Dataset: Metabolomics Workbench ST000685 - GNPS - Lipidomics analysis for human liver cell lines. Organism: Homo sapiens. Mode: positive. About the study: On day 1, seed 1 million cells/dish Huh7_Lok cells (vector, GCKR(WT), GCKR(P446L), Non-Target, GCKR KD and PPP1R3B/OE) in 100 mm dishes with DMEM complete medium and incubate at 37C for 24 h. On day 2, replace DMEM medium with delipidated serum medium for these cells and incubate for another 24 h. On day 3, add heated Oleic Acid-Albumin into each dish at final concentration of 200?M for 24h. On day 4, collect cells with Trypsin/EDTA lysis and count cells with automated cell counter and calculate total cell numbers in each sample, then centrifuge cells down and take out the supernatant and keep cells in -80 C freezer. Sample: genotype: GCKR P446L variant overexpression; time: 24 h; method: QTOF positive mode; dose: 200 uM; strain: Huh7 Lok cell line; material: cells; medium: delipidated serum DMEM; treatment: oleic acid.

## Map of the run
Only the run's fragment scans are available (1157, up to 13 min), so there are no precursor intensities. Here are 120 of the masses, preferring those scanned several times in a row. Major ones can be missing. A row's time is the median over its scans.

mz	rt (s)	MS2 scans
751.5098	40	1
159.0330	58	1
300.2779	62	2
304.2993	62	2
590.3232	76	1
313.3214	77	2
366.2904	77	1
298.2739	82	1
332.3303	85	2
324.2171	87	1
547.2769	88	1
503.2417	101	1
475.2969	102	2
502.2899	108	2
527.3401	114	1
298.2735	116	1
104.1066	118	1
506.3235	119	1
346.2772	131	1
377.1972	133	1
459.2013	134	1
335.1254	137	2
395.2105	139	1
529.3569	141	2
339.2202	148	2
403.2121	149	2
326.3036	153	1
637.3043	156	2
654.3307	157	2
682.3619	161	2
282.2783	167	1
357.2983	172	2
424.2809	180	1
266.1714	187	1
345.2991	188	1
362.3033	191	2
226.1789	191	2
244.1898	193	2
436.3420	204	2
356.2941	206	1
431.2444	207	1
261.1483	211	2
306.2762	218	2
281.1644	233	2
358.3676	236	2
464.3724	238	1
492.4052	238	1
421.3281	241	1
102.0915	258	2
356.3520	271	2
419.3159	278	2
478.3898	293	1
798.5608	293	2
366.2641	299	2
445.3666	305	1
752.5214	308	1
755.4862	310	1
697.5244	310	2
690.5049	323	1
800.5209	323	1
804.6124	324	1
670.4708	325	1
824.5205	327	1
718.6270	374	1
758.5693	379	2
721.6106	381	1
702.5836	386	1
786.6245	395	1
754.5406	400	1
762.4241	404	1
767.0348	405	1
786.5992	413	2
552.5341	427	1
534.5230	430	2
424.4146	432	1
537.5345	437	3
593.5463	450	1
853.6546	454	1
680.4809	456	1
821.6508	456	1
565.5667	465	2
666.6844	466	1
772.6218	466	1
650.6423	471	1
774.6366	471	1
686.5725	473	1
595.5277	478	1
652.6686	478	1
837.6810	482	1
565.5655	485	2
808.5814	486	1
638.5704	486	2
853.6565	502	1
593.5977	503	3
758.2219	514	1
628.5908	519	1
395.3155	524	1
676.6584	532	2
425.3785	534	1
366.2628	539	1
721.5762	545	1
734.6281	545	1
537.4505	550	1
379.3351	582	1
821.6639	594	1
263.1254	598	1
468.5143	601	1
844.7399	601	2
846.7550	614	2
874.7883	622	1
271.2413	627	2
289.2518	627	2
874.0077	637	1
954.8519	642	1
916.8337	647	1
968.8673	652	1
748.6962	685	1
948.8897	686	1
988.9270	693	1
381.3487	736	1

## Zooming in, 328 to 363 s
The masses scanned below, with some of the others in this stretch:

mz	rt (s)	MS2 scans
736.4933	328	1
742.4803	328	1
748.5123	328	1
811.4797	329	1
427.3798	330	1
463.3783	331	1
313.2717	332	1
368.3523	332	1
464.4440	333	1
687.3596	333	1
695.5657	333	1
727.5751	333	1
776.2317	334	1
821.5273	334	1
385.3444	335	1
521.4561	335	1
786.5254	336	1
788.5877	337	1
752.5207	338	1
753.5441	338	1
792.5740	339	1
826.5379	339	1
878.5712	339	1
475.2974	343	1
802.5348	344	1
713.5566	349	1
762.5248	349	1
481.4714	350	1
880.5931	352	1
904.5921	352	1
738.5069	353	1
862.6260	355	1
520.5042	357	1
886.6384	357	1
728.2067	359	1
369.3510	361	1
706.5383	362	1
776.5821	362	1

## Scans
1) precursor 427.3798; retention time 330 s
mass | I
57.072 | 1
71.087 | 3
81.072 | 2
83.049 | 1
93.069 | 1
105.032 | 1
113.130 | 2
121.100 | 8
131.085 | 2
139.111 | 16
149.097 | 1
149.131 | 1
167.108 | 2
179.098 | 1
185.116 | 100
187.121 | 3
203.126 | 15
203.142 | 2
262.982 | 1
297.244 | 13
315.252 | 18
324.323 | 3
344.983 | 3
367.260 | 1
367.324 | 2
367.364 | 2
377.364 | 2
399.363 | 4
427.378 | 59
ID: C26H51O4+; most likely C26H50O4 as [M+H]+. No structure assigned.
Annotated peaks: 121.100 = C9H13+; 139.111 = C9H15O+; 185.116 = C10H17O3+; 203.126 = C10H19O4+; 297.244 = C18H33O3+ (C8H18O lost); 315.252 = C18H35O4+ (C8H16 lost); 427.378 = C26H51O4+ (precursor)

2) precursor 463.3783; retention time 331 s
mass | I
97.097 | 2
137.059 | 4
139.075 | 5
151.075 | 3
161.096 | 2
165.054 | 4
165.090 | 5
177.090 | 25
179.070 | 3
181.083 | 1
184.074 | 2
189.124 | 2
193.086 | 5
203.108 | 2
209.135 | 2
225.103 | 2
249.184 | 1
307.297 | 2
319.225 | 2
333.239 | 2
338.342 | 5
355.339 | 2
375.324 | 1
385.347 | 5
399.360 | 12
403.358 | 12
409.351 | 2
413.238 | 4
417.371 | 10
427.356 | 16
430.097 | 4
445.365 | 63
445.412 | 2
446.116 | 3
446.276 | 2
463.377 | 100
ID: C29H51O4+; most likely C29H50O4 as [M+H]+. No structure assigned.
Chance of each structure for C29H50O4 [M+H]+: CC1=C(C)C(=O)C2(CCC(C)(O)CCCC(C)CCCC(C)CCCC(C)C)OC2(C)C1=O (0.12); Alpha-Tocospiro A, CC(=O)C1(O)C(C)=C(C)C(=O)C12CCC(C)(CCCC(C)CCCC(C)CCCC(C)C)O2 (0.11); CC1=C(CCC(C)(O)CCCC(C)CCCC(C)CCCC(C)C)C(=O)C2(C)OC2(C)C1=O (0.11); CC(=O)C12OC(C)(CCCC(C)CCCC(C)CCCC(C)C)CCC1(O)C(=O)C(C)=C2C (0.05); CC1=C2CCC(C)(CCCC(C)CCCC(C)CCCC(C)C)OC23OC3(C)C(C)(O)C1=O (0.03); not listed (0.58)
Annotated peaks: 137.059 = C8H9O2+; 139.075 = C8H11O2+; 151.075 = C9H11O2+; 165.054 = C9H9O3+; 165.090 = C10H13O2+; 177.090 = C11H13O2+; 179.070 = C10H11O3+; 193.086 = C11H13O3+; 385.347 = C27H45O+ (C2H6O3 lost); 399.360 = C28H47O+ (CH2O2 + H2O lost); 403.358 = C27H47O2+ (C2H4O2 lost); 417.371 = C28H49O2+ (CH2O2 lost); 427.356 = C29H47O2+ (2 H2O lost); 445.365 = C29H49O3+ (H2O lost); 463.377 = C29H51O4+ (precursor)

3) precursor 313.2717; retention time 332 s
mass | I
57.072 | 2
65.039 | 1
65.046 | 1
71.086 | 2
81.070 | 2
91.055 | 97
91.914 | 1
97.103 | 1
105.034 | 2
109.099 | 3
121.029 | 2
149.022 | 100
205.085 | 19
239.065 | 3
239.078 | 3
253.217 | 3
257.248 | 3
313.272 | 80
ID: Best ion formula, uncertain: C19H37O3+. This scan alone may not settle the call.

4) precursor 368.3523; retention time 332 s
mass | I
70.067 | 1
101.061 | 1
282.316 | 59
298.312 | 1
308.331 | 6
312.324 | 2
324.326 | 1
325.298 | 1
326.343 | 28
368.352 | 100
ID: Ion formula C23H46NO2+; adduct and structure open.
Annotated peaks: 282.316 = C19H40N+ (C4H6O2 lost); 308.331 = C21H42N+ (C2H4O2 lost); 326.343 = C21H44NO+ (C2H2O lost); 368.352 = C23H46NO2+ (precursor)

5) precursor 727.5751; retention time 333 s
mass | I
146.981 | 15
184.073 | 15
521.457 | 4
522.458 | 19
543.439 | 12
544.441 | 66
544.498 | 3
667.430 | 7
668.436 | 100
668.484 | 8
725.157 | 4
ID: Best ion formula, uncertain: C41H80N2O6P+. This scan alone may not settle the call.

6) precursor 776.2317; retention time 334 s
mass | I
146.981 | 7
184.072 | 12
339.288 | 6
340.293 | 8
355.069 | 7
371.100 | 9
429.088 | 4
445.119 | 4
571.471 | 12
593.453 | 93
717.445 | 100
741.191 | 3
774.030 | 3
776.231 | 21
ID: Reads as siloxane background ion. This scan alone may not settle the call.

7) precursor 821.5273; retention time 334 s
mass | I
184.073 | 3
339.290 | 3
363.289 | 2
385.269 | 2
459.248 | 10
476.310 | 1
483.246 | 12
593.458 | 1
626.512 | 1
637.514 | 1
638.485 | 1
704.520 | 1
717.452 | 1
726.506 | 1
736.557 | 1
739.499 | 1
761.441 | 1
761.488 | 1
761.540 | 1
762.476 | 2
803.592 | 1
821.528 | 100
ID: Best ion formula, uncertain: C44H79NaO10P+.
Annotated peaks: 339.290 = C21H39O3+; 821.528 = C44H79NaO10P+ (precursor)

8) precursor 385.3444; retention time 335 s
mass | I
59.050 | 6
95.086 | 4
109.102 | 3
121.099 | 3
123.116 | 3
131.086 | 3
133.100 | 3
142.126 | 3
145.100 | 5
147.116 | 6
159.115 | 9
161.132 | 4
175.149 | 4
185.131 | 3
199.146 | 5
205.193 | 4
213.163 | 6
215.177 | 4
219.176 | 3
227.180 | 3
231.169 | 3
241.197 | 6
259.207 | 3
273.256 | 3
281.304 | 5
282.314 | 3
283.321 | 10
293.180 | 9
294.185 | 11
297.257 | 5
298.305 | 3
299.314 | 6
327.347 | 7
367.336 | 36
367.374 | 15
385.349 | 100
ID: Ion formula C27H45O+; adduct and structure open. Class: Steroids and steroid derivatives.
Annotated peaks: 59.050 = C3H7O+; 95.086 = C7H11+; 109.102 = C8H13+; 123.116 = C9H15+; 131.086 = C10H11+; 133.100 = C10H13+; 145.100 = C11H13+; 147.116 = C11H15+; 161.132 = C12H17+; 175.149 = C13H19+; 185.131 = C14H17+; 199.146 = C15H19+ (C12H26O lost); 205.193 = C15H25+ (C12H20O lost); 213.163 = C16H21+ (C11H24O lost); 227.180 = C17H23+ (C10H22O lost); 259.207 = C18H27O+ (C9H18 lost); 273.256 = C20H33+ (C7H12O lost); 297.257 = C22H33+ (C5H12O lost); 367.336 = C27H43+ (H2O lost); 385.349 = C27H45O+ (precursor)

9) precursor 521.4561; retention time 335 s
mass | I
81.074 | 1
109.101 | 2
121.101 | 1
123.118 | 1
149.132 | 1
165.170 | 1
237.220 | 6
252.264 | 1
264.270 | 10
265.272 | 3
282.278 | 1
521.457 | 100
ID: Low-mass fragments fit 149.132 C11H17+, 123.118 C9H15+, 121.101 C9H13+, 109.101 C8H13+.

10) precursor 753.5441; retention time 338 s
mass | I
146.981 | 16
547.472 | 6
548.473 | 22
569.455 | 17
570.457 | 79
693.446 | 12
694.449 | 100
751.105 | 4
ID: Tentative formulas, best first: C41H79NaO8P+ 0.13.

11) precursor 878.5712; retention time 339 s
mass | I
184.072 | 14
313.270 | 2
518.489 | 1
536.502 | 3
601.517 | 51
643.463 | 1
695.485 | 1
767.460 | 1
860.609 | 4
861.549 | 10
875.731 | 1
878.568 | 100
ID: Ion formula C45H85NO13P+; adduct and structure open. Class: Glycerophospholipids.
Annotated peaks: 184.072 = C5H15NO4P+; 536.502 = C34H66NO3+; 601.517 = C39H69O4+; 861.549 = C45H82O13P+ (NH3 lost); 878.568 = C45H85NO13P+ (precursor)

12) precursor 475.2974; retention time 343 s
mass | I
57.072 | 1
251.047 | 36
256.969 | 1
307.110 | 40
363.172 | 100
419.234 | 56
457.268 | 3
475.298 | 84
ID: C28H44O4P+; most likely C28H43O4P as [M+H]+. No structure assigned. Class: Organic phosphoric acids and derivatives.
Chance of each structure for C28H43O4P [M+H]+: bis(2,4-ditert-butylphenyl) hydrogen phosphate, CC(C)(C)c1ccc(OP(=O)(O)Oc2ccc(C(C)(C)C)cc2C(C)(C)C)c(C(C)(C)C)c1 (0.36); not listed (0.64)
Annotated peaks: 307.110 = C16H20O4P+ (C12H24 lost); 363.172 = C20H28O4P+ (C8H16 lost); 419.234 = C24H36O4P+ (C4H8 lost); 475.298 = C28H44O4P+ (precursor)

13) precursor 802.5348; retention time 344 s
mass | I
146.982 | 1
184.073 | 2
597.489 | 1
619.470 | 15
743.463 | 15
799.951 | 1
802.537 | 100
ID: Likely the lipid PC 36:5 (C44H78NO8P, [M+Na]+).
Annotated peaks: 146.982 = C2H5NaO4P+; 743.463 = C41H69NaO8P+ (C3H9N lost); 802.537 = C44H78NNaO8P+ (precursor)

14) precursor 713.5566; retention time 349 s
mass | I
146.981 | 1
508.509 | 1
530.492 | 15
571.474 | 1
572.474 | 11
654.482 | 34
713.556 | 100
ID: [M+Na]+ of SM 33:0;O2, C38H79N2O6P.
Annotated peaks: 654.482 = C35H70NNaO6P+ (C3H9N lost); 713.556 = C38H79N2NaO6P+ (precursor)

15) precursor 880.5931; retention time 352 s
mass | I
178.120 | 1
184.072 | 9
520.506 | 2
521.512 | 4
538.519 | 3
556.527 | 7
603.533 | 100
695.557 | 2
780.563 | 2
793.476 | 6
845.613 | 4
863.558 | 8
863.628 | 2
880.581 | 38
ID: [M+NH4]+ of PI 36:2, C45H83O13P (rule-based lipid annotation). Only the total of carbons and double bonds is known.
Annotated peaks: 556.527 = C34H70NO4+; 603.533 = C39H71O4+; 863.558 = C45H84O13P+ (NH3 lost); 880.581 = C45H87NO13P+ (precursor)

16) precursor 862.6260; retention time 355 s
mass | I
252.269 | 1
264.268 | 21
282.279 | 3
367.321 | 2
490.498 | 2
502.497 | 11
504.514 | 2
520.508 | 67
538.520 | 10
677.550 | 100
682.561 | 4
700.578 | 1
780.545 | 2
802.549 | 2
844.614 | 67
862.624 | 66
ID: A weak lead: Hex2Cer 34:1;O2, C46H87NO13, [M+H]+.
Annotated peaks: 264.268 = C18H34N+; 502.497 = C34H64NO+; 520.508 = C34H66NO2+; 538.520 = C34H68NO3+; 677.550 = C38H77O9+ (C8H11NO4 lost); 844.614 = C46H86NO12+ (H2O lost); 862.624 = C46H88NO13+ (precursor)

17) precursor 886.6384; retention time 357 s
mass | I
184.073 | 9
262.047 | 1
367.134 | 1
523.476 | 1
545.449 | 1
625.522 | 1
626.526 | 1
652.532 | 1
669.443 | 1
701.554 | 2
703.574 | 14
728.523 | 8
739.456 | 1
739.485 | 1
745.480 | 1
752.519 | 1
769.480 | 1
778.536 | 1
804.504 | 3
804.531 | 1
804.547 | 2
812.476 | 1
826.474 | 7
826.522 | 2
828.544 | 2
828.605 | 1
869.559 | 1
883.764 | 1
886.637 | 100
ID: A weak lead: PC 44:8, C52H88NO8P, [M+H]+. This scan alone may not settle the call.
Annotated peaks: 184.073 = C5H15NO4P+; 262.047 = C9H13NO6P+; 367.134 = C25H19O3+; 625.522 = C41H69O4+; 669.443 = C37H66O8P+; 701.554 = C47H73O4+; 728.523 = C40H75NO8P+ (C12H14 lost); 745.480 = C43H70O8P+ (C9H19N lost); 752.519 = C42H75NO8P+ (C10H14 lost); 778.536 = C44H77NO8P+ (C8H12 lost); 804.547 = C46H79NO8P+ (C6H10 lost); 886.637 = C52H89NO8P+ (precursor)

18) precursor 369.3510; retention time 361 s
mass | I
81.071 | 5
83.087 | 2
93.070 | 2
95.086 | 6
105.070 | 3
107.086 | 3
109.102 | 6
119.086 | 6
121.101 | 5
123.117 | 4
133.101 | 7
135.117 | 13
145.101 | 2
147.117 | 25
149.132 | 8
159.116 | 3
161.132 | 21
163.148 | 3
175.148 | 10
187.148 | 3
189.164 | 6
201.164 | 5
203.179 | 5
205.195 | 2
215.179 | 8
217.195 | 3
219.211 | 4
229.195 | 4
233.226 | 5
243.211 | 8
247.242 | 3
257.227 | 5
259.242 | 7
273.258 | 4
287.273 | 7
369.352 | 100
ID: Ion formula C27H45+; adduct and structure open. Class: Steroids and steroid derivatives.
Annotated peaks: 81.071 = C6H9+; 93.070 = C7H9+; 95.086 = C7H11+; 105.070 = C8H9+; 107.086 = C8H11+; 109.102 = C8H13+; 119.086 = C9H11+; 121.101 = C9H13+; 123.117 = C9H15+; 133.101 = C10H13+; 135.117 = C10H15+; 145.101 = C11H13+; 147.117 = C11H15+; 149.132 = C11H17+; 159.116 = C12H15+; 161.132 = C12H17+; 163.148 = C12H19+; 175.148 = C13H19+ (C14H26 lost); 187.148 = C14H19+ (C13H26 lost); 189.164 = C14H21+ (C13H24 lost); 201.164 = C15H21+ (C12H24 lost); 203.179 = C15H23+ (C12H22 lost); 205.195 = C15H25+ (C12H20 lost); 215.179 = C16H23+ (C11H22 lost); 217.195 = C16H25+ (C11H20 lost); 219.211 = C16H27+ (C11H18 lost); 229.195 = C17H25+ (C10H20 lost); 233.226 = C17H29+ (C10H16 lost); 243.211 = C18H27+ (C9H18 lost); 247.242 = C18H31+ (C9H14 lost); 257.227 = C19H29+ (C8H16 lost); 259.242 = C19H31+ (C8H14 lost); 273.258 = C20H33+ (C7H12 lost); 287.273 = C21H35+ (C6H10 lost); 369.352 = C27H45+ (precursor)

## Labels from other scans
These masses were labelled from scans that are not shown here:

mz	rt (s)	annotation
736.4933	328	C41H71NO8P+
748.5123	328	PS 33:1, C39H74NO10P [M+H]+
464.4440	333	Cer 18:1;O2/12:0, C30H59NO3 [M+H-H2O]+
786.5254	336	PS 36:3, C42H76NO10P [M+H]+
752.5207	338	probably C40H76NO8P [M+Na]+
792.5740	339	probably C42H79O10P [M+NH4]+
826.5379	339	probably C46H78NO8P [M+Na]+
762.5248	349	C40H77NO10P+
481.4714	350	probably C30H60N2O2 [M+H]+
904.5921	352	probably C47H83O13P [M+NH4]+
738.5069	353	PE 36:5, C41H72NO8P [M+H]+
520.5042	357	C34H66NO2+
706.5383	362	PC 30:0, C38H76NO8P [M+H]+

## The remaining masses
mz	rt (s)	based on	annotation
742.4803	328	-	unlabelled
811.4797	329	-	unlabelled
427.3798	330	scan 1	probably C26H50O4 [M+H]+
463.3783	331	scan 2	probably C29H50O4 [M+H]+
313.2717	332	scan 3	tentatively C19H37O3+
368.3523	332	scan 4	C23H46NO2+
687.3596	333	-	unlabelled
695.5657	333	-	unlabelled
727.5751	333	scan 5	tentatively C41H80N2O6P+
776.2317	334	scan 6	probably a siloxane background ion
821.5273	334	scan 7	tentatively C44H79NaO10P+
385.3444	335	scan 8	C27H45O+
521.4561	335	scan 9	unlabelled
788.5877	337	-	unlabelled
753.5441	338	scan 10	unlabelled
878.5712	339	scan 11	C45H85NO13P+
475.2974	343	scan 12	probably C28H43O4P [M+H]+
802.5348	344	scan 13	likely PC 36:5, C44H78NO8P [M+Na]+
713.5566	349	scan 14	SM 33:0;O2, C38H79N2O6P [M+Na]+
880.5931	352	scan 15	PI 36:2, C45H83O13P [M+NH4]+
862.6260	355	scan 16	tentatively Hex2Cer 34:1;O2, C46H87NO13 [M+H]+
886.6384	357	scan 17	tentatively PC 44:8, C52H88NO8P [M+H]+
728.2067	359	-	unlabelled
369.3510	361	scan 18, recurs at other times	C27H45+ (perhaps background, or a peak's tail)
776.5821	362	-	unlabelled